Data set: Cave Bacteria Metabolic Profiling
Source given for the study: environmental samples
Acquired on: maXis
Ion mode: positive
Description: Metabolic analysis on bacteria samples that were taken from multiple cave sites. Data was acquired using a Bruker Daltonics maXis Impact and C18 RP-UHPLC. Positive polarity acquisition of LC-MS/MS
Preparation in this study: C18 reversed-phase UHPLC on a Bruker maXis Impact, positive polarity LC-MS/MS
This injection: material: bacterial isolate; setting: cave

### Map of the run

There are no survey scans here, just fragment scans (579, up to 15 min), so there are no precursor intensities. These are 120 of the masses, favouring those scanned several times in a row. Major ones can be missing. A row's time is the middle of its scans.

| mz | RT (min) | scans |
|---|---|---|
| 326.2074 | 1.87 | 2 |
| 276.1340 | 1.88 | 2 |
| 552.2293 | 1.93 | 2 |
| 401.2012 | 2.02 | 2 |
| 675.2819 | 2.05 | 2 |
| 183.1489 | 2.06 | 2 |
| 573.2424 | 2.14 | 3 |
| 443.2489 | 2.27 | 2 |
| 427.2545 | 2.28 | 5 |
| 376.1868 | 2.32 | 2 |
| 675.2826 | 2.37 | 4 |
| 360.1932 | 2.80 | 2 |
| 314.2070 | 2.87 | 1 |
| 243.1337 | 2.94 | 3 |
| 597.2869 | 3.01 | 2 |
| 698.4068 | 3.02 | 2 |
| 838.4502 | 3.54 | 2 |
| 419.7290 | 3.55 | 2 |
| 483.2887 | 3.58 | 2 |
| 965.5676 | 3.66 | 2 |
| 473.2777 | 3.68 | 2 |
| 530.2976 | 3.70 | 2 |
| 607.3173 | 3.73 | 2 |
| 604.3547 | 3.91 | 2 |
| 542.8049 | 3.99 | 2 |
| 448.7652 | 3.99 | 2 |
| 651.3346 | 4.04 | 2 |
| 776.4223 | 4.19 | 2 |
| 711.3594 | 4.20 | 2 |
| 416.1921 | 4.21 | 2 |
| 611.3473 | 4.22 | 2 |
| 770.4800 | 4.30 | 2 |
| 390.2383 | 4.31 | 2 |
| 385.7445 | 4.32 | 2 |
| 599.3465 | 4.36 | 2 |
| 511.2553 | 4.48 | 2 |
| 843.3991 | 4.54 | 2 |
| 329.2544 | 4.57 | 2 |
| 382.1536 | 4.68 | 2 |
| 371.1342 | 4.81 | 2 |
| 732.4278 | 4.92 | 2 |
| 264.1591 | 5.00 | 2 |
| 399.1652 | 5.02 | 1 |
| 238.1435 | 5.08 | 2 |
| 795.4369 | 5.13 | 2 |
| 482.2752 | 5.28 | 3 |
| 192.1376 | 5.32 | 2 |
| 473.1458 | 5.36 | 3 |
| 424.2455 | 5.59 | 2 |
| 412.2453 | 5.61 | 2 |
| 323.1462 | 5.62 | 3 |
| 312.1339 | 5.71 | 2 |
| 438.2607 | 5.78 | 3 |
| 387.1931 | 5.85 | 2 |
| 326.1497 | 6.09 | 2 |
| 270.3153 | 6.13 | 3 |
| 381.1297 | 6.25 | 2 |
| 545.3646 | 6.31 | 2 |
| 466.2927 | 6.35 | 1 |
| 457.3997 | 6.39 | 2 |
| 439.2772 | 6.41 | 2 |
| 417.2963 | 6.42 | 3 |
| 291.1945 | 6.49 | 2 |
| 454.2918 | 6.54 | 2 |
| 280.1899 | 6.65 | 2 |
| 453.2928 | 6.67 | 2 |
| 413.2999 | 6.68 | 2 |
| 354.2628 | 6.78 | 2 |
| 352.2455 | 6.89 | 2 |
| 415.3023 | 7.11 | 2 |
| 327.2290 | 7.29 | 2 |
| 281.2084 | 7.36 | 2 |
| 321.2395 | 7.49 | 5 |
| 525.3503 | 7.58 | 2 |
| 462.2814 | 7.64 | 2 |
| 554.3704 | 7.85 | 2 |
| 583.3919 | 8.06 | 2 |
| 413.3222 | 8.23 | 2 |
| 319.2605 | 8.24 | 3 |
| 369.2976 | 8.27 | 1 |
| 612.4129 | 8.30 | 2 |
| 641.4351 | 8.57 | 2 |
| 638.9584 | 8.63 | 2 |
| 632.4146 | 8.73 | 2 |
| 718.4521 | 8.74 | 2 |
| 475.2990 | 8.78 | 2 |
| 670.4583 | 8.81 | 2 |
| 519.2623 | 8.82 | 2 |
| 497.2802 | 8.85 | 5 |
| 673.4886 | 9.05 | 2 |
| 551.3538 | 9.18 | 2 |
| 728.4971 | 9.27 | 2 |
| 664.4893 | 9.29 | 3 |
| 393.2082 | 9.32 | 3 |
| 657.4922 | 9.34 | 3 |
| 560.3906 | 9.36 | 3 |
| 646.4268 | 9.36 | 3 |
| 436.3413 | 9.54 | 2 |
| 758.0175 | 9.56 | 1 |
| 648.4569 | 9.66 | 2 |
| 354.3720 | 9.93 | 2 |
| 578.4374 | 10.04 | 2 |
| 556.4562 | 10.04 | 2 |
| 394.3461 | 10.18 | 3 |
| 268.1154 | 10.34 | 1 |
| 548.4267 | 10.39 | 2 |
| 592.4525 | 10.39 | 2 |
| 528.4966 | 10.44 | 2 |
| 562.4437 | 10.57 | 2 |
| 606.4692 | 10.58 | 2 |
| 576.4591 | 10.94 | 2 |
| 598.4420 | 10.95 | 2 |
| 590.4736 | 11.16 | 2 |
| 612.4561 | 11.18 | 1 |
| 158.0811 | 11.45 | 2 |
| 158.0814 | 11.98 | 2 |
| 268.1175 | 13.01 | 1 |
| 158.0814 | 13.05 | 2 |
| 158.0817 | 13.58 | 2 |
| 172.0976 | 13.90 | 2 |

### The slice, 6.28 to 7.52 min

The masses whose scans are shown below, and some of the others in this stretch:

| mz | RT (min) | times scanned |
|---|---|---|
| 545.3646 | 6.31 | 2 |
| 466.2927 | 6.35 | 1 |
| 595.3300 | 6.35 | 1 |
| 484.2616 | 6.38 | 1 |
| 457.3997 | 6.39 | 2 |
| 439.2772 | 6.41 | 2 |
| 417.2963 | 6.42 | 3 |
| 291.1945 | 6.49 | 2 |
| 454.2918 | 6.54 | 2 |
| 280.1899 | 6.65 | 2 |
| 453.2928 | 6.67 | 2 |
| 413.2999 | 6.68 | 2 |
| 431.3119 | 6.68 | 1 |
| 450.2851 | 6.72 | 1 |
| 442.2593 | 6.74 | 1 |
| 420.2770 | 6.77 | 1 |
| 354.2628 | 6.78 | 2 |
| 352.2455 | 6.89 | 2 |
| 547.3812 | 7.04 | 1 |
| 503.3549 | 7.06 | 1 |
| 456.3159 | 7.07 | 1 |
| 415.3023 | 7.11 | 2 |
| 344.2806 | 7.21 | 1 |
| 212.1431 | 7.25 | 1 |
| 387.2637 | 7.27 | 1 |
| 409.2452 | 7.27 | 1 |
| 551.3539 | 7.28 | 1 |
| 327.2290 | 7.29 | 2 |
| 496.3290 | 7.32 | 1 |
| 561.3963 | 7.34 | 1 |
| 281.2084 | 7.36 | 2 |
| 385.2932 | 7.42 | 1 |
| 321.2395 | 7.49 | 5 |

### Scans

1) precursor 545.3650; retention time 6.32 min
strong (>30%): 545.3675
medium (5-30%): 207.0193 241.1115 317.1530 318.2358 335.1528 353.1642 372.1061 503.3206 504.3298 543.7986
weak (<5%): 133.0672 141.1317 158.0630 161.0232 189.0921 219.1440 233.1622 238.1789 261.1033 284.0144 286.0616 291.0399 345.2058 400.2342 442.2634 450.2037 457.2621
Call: Precursor loses C3H6 to 503.3206. No confident formula. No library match.

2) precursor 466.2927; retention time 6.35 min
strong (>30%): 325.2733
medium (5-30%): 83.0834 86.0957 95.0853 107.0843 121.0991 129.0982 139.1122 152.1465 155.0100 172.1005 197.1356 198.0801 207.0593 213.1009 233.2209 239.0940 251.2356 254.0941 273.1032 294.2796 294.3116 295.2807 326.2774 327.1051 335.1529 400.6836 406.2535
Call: LPE 17:1, C22H44NO7P, [M+H]+; lysophosphatidylethanolamine by its class-specific fragments.
Annotated peaks:
95.0853 C7H11+
107.0843 C8H11+
139.1122 C9H15O+
155.0100 C3H8O5P+
251.2356 C17H31O+
294.2796 C19H36NO+
325.2733 C20H37O3+

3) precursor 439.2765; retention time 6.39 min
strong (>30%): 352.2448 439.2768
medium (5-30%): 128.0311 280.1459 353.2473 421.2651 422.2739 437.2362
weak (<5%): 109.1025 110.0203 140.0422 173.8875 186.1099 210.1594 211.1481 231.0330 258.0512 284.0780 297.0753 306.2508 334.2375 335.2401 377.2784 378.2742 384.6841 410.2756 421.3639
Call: Tentative composition C21H40N2NaO6+. (p = 0.58).
Annotated peaks:
109.1025 C8H13+
110.0203 C3H5NNaO2+
128.0311 C3H7NNaO3+
186.1099 C7H17NNaO3+
335.2401 C17H35O6+
377.2784 C20H38N2NaO3+ (loss of CH2O3)
421.2651 C21H38N2NaO5+ (loss of H2O)
439.2768 precursor

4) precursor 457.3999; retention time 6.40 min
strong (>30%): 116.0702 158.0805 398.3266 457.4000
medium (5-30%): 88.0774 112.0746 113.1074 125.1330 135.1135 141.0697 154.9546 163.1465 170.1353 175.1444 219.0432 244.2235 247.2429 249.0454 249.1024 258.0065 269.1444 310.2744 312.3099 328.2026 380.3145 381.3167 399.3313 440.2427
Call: Precursor loses C3H9N to 398.3266. Low-mass fragments fit 125.1330 C9H17+, 116.0702 C5H10NO2+, 113.1074 C6H13N2+, 88.0774 C4H10NO+. Candidate ion formulas, none certain: C26H53N2O4+, score 0.29. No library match.

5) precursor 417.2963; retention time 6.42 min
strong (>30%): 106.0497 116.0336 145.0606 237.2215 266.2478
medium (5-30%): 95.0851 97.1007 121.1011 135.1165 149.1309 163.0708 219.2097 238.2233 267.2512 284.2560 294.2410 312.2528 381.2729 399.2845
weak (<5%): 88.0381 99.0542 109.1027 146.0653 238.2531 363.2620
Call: Ion C21H41N2O6+, likely [M+H]+ of C21H40N2O6; structure open. (p = 0.89).
Annotated peaks:
88.0381 C3H6NO2+
95.0851 C7H11+
97.1007 C7H13+
99.0542 C4H7N2O+
106.0497 C3H8NO3+
109.1027 C8H13+
116.0336 C4H6NO3+
121.1011 C9H13+
135.1165 C10H15+
145.0606 C5H9N2O3+
149.1309 C11H17+
163.0708 C5H11N2O4+
219.2097 C16H27+
237.2215 C16H29O+
238.2531 C16H32N+
266.2478 C17H32NO+
284.2560 C17H34NO2+
294.2410 C18H32NO2+
312.2528 C18H34NO3+
381.2729 C21H37N2O4+ (loss of 2 H2O)
399.2845 C21H39N2O5+ (loss of H2O)
Possible structures for C21H40N2O6 [M+H]+ (probability):
CCCCCCCCCCCCCC(O)CC(=O)NCC(=O)NC(CO)C(=O)O (in silico): 0.17
CC(C)CCCCCCCCCCC(O)CC(=O)NCC(=O)NC(CO)C(=O)O (in silico): 0.05
other: 0.78

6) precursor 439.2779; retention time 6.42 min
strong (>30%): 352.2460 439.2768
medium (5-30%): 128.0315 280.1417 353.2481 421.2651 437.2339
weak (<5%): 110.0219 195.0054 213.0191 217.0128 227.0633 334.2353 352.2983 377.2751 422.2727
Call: Appears at about the same time as scan 5, and the two masses fit one molecule, C21H40N2O6, as [M+H]+ there and [M+Na]+ here. The ion is then C21H40N2NaO6+.
Annotated peaks:
128.0315 C3H7NNaO3+
227.0633 C7H12N2NaO5+
377.2751 C20H38N2NaO3+ (loss of CH2O3)
421.2651 C21H38N2NaO5+ (loss of H2O)
439.2768 precursor

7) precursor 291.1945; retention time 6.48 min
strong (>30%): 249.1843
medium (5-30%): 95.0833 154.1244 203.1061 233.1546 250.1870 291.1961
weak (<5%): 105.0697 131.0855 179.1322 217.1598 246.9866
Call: The ion is C18H27O3+. (p = 0.97).
Annotated peaks:
105.0697 C8H9+
131.0855 C10H11+
203.1061 C13H15O2+ (loss of C5H12O)
217.1598 C15H21O+ (loss of C3H6O2)
233.1546 C15H21O2+ (loss of C3H6O)
249.1843 C16H25O2+ (loss of C2H2O)
291.1961 precursor

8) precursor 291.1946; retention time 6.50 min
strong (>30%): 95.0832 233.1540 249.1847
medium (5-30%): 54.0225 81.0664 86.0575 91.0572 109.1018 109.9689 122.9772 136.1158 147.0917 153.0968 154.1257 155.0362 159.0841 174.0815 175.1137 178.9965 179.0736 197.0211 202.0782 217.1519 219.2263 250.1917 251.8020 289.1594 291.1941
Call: Tentative composition C18H27O3+. Some main peaks are unassigned, so the spectrum may be mixed.

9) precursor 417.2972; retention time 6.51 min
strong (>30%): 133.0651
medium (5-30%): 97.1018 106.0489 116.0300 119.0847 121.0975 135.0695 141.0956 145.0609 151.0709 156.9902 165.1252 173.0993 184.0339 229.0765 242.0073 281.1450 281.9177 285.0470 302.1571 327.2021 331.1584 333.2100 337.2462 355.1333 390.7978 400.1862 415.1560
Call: Ion C21H41N2O6+, likely [M+H]+ of C21H40N2O6; structure open. This scan alone may not settle the call. (p = 0.83).
Annotated peaks:
97.1018 C7H13+
106.0489 C3H8NO3+
119.0847 C9H11+
121.0975 C4H13N2O2+
133.0651 C9H9O+
145.0609 C5H9N2O3+
151.0709 C4H11N2O4+
165.1252 C6H17N2O3+
302.1571 C14H24NO6+
Possible structures for C21H40N2O6 [M+H]+ (probability):
CCCCCCCCCCCCCC(O)CC(=O)NCC(=O)NC(CO)C(=O)O (in silico): 0.14
CC(C)CCCCCCCCCCC(O)CC(=O)NCC(=O)NC(CO)C(=O)O (in silico): 0.04
other: 0.82

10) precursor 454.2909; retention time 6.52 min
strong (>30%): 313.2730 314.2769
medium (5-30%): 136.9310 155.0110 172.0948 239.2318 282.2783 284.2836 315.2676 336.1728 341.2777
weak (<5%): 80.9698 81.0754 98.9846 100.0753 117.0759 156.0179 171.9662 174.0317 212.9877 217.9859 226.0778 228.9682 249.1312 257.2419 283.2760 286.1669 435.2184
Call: Lipid: LPE 16:0 (C21H44NO7P, [M+H]+).
Annotated peaks:
98.9846 H4O4P+
100.0753 C5H10NO+
171.9662 CH3NO7P+
174.0317 C6H9NO3P+
282.2783 C18H36NO+
313.2730 C19H37O3+

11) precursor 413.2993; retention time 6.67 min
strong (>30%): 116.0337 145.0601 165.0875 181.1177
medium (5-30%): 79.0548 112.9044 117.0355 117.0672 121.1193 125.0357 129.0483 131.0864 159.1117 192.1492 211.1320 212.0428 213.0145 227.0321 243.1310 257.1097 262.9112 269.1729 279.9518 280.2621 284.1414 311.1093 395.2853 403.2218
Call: The ion is C22H41N2O5+. This ion alone may not settle the call. (p = 0.92).
Annotated peaks:
79.0548 C6H7+
116.0337 C4H6NO3+
117.0672 C4H9N2O2+
125.0357 C5H5N2O2+
131.0864 C10H11+
145.0601 C5H9N2O3+
159.1117 C7H15N2O2+
165.0875 C5H13N2O4+
181.1177 C6H17N2O4+
211.1320 C12H19O3+
269.1729 C15H25O4+
280.2621 C18H34NO+

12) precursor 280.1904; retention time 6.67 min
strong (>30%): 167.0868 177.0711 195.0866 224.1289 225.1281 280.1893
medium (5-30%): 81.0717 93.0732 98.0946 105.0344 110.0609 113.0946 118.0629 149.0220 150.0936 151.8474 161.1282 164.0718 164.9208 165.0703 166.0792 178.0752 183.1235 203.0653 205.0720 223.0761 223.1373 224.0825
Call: The ion is C16H26NO3+. This scan alone may not settle the call.

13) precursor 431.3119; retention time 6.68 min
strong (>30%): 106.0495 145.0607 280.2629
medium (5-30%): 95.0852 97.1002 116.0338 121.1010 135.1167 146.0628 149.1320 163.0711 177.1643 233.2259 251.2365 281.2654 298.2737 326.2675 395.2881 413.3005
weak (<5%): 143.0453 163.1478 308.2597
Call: Tentatively N-3-hydroxy-13-methyl-hexadecanoyl glycyl-serine, CC(C)CCCCCCCCCCCC(O)CC(=O)NCC(=O)NC(CO)C(=O)O or a related isomer (C22H42N2O6, [M+H]+). (p = 0.65). Class: Carboxylic acids and derivatives.
Annotated peaks:
95.0852 C7H11+
97.1002 C7H13+
106.0495 C3H8NO3+
116.0338 C4H6NO3+
121.1010 C9H13+
135.1167 C10H15+
143.0453 C5H7N2O3+
145.0607 C5H9N2O3+
149.1320 C11H17+
163.0711 C5H11N2O4+
163.1478 C12H19+
177.1643 C13H21+
233.2259 C17H29+
251.2365 C17H31O+
280.2629 C18H34NO+
298.2737 C18H36NO2+
308.2597 C19H34NO2+
326.2675 C19H36NO3+
395.2881 C22H39N2O4+ (loss of 2 H2O)
413.3005 C22H41N2O5+ (loss of H2O)

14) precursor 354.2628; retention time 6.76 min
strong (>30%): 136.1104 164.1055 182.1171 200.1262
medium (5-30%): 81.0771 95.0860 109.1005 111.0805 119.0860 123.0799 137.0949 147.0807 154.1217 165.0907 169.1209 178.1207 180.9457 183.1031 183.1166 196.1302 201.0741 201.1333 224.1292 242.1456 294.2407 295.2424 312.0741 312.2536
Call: Ion C20H36NO4+, likely [M+H]+ of C20H35NO4; structure open. (p = 0.71).
Annotated peaks:
95.0860 C7H11+
109.1005 C8H13+
111.0805 C7H11O+
119.0860 C9H11+
123.0799 C8H11O+
136.1104 C9H14N+
137.0949 C9H13O+
147.0807 C10H11O+
154.1217 C9H16NO+
164.1055 C10H14NO+
165.0907 C10H13O2+
169.1209 C10H17O2+
182.1171 C10H16NO2+
183.1031 C10H15O3+
183.1166 C14H15+
200.1262 C10H18NO3+
224.1292 C12H18NO3+
294.2407 C18H32NO2+ (loss of C2H4O2)
312.2536 C18H34NO3+ (loss of C2H2O)

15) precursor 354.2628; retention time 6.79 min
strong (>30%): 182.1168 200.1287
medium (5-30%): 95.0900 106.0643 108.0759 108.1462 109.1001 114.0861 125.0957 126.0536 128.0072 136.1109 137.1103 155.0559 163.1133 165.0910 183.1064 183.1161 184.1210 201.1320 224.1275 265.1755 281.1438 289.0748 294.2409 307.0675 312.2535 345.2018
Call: The ion is C20H36NO4+. (p = 0.93).
Annotated peaks:
106.0643 C7H8N+
109.1001 C8H13+
125.0957 C8H13O+
126.0536 C6H8NO2+
136.1109 C9H14N+
163.1133 C11H15O+
165.0910 C10H13O2+
182.1168 C10H16NO2+
183.1161 C14H15+
200.1287 C10H18NO3+
224.1275 C12H18NO3+
294.2409 C18H32NO2+ (loss of C2H4O2)
312.2535 C18H34NO3+ (loss of C2H2O)

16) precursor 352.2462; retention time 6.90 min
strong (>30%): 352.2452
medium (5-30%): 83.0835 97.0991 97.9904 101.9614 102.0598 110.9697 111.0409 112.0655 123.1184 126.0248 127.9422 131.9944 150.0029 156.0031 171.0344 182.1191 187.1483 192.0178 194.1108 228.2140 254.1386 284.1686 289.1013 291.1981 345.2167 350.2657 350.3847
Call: The ion is C18H35NNaO4+. This ion alone may not settle the call.

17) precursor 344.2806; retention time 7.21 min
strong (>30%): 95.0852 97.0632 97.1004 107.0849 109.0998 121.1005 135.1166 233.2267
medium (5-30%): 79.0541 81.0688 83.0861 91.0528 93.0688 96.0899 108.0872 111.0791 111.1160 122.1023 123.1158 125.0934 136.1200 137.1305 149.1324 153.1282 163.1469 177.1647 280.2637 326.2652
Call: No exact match. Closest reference: FA 17:1 amide of glycine ([M+H]+ 326.2690), shifted by +18.0106 (+H2O). Ion formula C19H38NO4+. Suggests water added: a hydrated form, or a less dehydrated ion of the same compound. The formula is firmer than the structure.
Annotated peaks:
79.0541 C6H7+
81.0688 C6H9+
83.0861 C6H11+
91.0528 C7H7+
93.0688 C7H9+
95.0852 C7H11+
97.0632 C6H9O+
97.1004 C7H13+
107.0849 C8H11+
109.0998 C8H13+
111.0791 C7H11O+
111.1160 C8H15+
121.1005 C9H13+
123.1158 C9H15+
135.1166 C10H15+
149.1324 C11H17+
153.1282 C10H17O+
163.1469 C12H19+
177.1647 C13H21+
233.2267 C17H29+
280.2637 C18H34NO+ (loss of CH2O2 + H2O)

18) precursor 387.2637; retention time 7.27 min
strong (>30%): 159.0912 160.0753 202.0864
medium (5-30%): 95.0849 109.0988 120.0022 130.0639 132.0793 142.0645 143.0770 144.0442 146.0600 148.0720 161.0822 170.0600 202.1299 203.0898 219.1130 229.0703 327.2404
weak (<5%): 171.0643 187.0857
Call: Tentatively methyl (2S)-3-(1H-indol-3-yl)-2-(undecanoylamino)propanoate, CCCCCCCCCCC(=O)NC(Cc1c[nH]c2ccccc12)C(=O)OC or a related isomer (C23H34N2O3, [M+H]+). (p = 0.63). Class: Carboxylic acids and derivatives.
Annotated peaks:
95.0849 C7H11+
130.0639 C9H8N+
132.0793 C9H10N+
142.0645 C10H8N+
144.0442 C9H6NO+
146.0600 C9H8NO+
159.0912 C10H11N2+
160.0753 C10H10NO+
170.0600 C11H8NO+
187.0857 C11H11N2O+
202.0864 C12H12NO2+
219.1130 C12H15N2O2+
327.2404 C21H31N2O+ (loss of C2H4O2)

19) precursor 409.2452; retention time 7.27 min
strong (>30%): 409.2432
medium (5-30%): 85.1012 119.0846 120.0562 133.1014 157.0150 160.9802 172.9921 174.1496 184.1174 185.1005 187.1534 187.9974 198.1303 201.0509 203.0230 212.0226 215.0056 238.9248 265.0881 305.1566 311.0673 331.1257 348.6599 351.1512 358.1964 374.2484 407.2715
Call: Elutes with scan 18, and the two masses fit one molecule, C23H34N2O3, as [M+H]+ there and [M+Na]+ here. That would make the ion C23H34N2NaO3+.

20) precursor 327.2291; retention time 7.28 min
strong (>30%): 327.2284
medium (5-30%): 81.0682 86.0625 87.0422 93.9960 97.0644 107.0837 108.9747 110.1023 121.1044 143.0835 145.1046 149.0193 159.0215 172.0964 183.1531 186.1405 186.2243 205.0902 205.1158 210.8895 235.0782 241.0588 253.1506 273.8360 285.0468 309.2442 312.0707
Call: The ion is C20H32NaO2+. This ion alone may not settle the call.

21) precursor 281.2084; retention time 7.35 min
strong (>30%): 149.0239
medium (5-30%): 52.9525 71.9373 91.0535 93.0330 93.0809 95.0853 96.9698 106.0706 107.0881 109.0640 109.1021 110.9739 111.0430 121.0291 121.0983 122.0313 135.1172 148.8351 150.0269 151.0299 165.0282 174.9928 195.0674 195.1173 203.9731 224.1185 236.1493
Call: Low-mass fragments fit 109.1021 C8H13+. No confident formula. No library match.

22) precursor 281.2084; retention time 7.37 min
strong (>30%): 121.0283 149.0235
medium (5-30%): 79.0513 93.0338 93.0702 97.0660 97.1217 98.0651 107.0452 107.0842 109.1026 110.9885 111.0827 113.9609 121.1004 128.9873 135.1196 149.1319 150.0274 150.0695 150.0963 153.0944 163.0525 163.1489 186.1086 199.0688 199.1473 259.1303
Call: Low-mass fragments fit 163.1489 C12H19+, 109.1026 C8H13+. No confident formula. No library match.

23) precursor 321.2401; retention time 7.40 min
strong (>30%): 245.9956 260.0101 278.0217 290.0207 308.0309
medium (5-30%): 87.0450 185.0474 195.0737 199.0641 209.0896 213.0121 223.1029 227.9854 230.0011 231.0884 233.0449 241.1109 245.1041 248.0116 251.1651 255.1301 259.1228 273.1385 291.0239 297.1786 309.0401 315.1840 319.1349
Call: Tentative composition C20H33O3+. This scan alone may not settle the call. Some main peaks are unassigned, so the spectrum may be mixed.

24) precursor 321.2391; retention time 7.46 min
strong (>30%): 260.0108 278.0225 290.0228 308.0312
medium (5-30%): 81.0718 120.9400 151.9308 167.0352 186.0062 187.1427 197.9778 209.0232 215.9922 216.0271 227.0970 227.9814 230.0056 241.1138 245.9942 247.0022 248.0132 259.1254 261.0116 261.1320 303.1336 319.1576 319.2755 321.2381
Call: Tentative composition C20H33O3+. This scan alone may not settle the call. Some main peaks are unassigned, so the spectrum may be mixed.

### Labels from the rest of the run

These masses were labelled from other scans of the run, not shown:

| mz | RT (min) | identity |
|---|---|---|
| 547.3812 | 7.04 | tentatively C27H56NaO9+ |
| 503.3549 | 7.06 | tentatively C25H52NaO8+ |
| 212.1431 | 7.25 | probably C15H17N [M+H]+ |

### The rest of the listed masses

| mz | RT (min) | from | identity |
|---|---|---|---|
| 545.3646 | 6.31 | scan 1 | unknown |
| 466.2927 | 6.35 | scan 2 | LPE 17:1, C22H44NO7P [M+H]+ |
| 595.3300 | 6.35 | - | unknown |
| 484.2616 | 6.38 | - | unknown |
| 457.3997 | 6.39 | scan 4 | unknown |
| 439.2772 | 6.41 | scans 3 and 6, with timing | probably [M+Na]+ of the molecule that gives 417.2963 (C21H40N2O6) |
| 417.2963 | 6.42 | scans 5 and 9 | probably C21H40N2O6 [M+H]+ |
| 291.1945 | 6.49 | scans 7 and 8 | C18H27O3+ |
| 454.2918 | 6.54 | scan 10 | LPE 16:0, C21H44NO7P [M+H]+ |
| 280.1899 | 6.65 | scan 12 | probably C16H26NO3+ |
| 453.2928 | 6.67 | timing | probably [M+Na]+ of the molecule that gives 431.3119 (C22H42N2O6) |
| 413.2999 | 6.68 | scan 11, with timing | probably [M+H-H2O]+ of the molecule that gives 431.3119 (C22H42N2O6) |
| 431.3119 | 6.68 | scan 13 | tentatively N-3-hydroxy-13-methyl-hexadecanoyl glycyl-serine or an isomer, C22H42N2O6 [M+H]+ |
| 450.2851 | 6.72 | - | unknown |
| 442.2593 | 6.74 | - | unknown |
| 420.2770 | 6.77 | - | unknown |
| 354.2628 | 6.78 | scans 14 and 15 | probably C20H35NO4 [M+H]+ |
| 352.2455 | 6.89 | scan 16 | probably C18H35NNaO4+ |
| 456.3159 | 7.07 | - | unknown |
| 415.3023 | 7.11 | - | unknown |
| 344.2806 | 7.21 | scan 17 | C19H38NO4+ |
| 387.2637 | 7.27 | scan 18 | tentatively methyl (2S)-3-(1H-indol-3-yl)-2-(undecanoylamino)propanoate or an isomer, C23H34N2O3 [M+H]+ |
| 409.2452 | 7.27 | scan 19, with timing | probably [M+Na]+ of the molecule that gives 387.2637 (C23H34N2O3) |
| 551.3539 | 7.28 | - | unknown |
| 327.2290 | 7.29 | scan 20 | probably C20H32NaO2+ |
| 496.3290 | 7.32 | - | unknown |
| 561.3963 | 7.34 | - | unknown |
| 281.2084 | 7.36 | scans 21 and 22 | unknown |
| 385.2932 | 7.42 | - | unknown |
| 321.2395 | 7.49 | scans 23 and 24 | tentatively C20H33O3+ (the spectrum may be mixed) |

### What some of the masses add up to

- At 6.42 min, 2 masses probably come from one molecule, C21H40N2O6: 417.2963 [M+H]+ and 439.2772 [M+Na]+.
- At 6.68 min, 3 masses probably come from one molecule, tentatively N-3-hydroxy-13-methyl-hexadecanoyl glycyl-serine or an isomer (C22H42N2O6): 431.3119 [M+H]+, 453.2928 [M+Na]+ and 413.2999 [M+H-H2O]+.
- At 7.27 min, 2 masses probably come from one molecule, tentatively methyl (2S)-3-(1H-indol-3-yl)-2-(undecanoylamino)propanoate or an isomer (C23H34N2O3): 387.2637 [M+H]+ and 409.2452 [M+Na]+.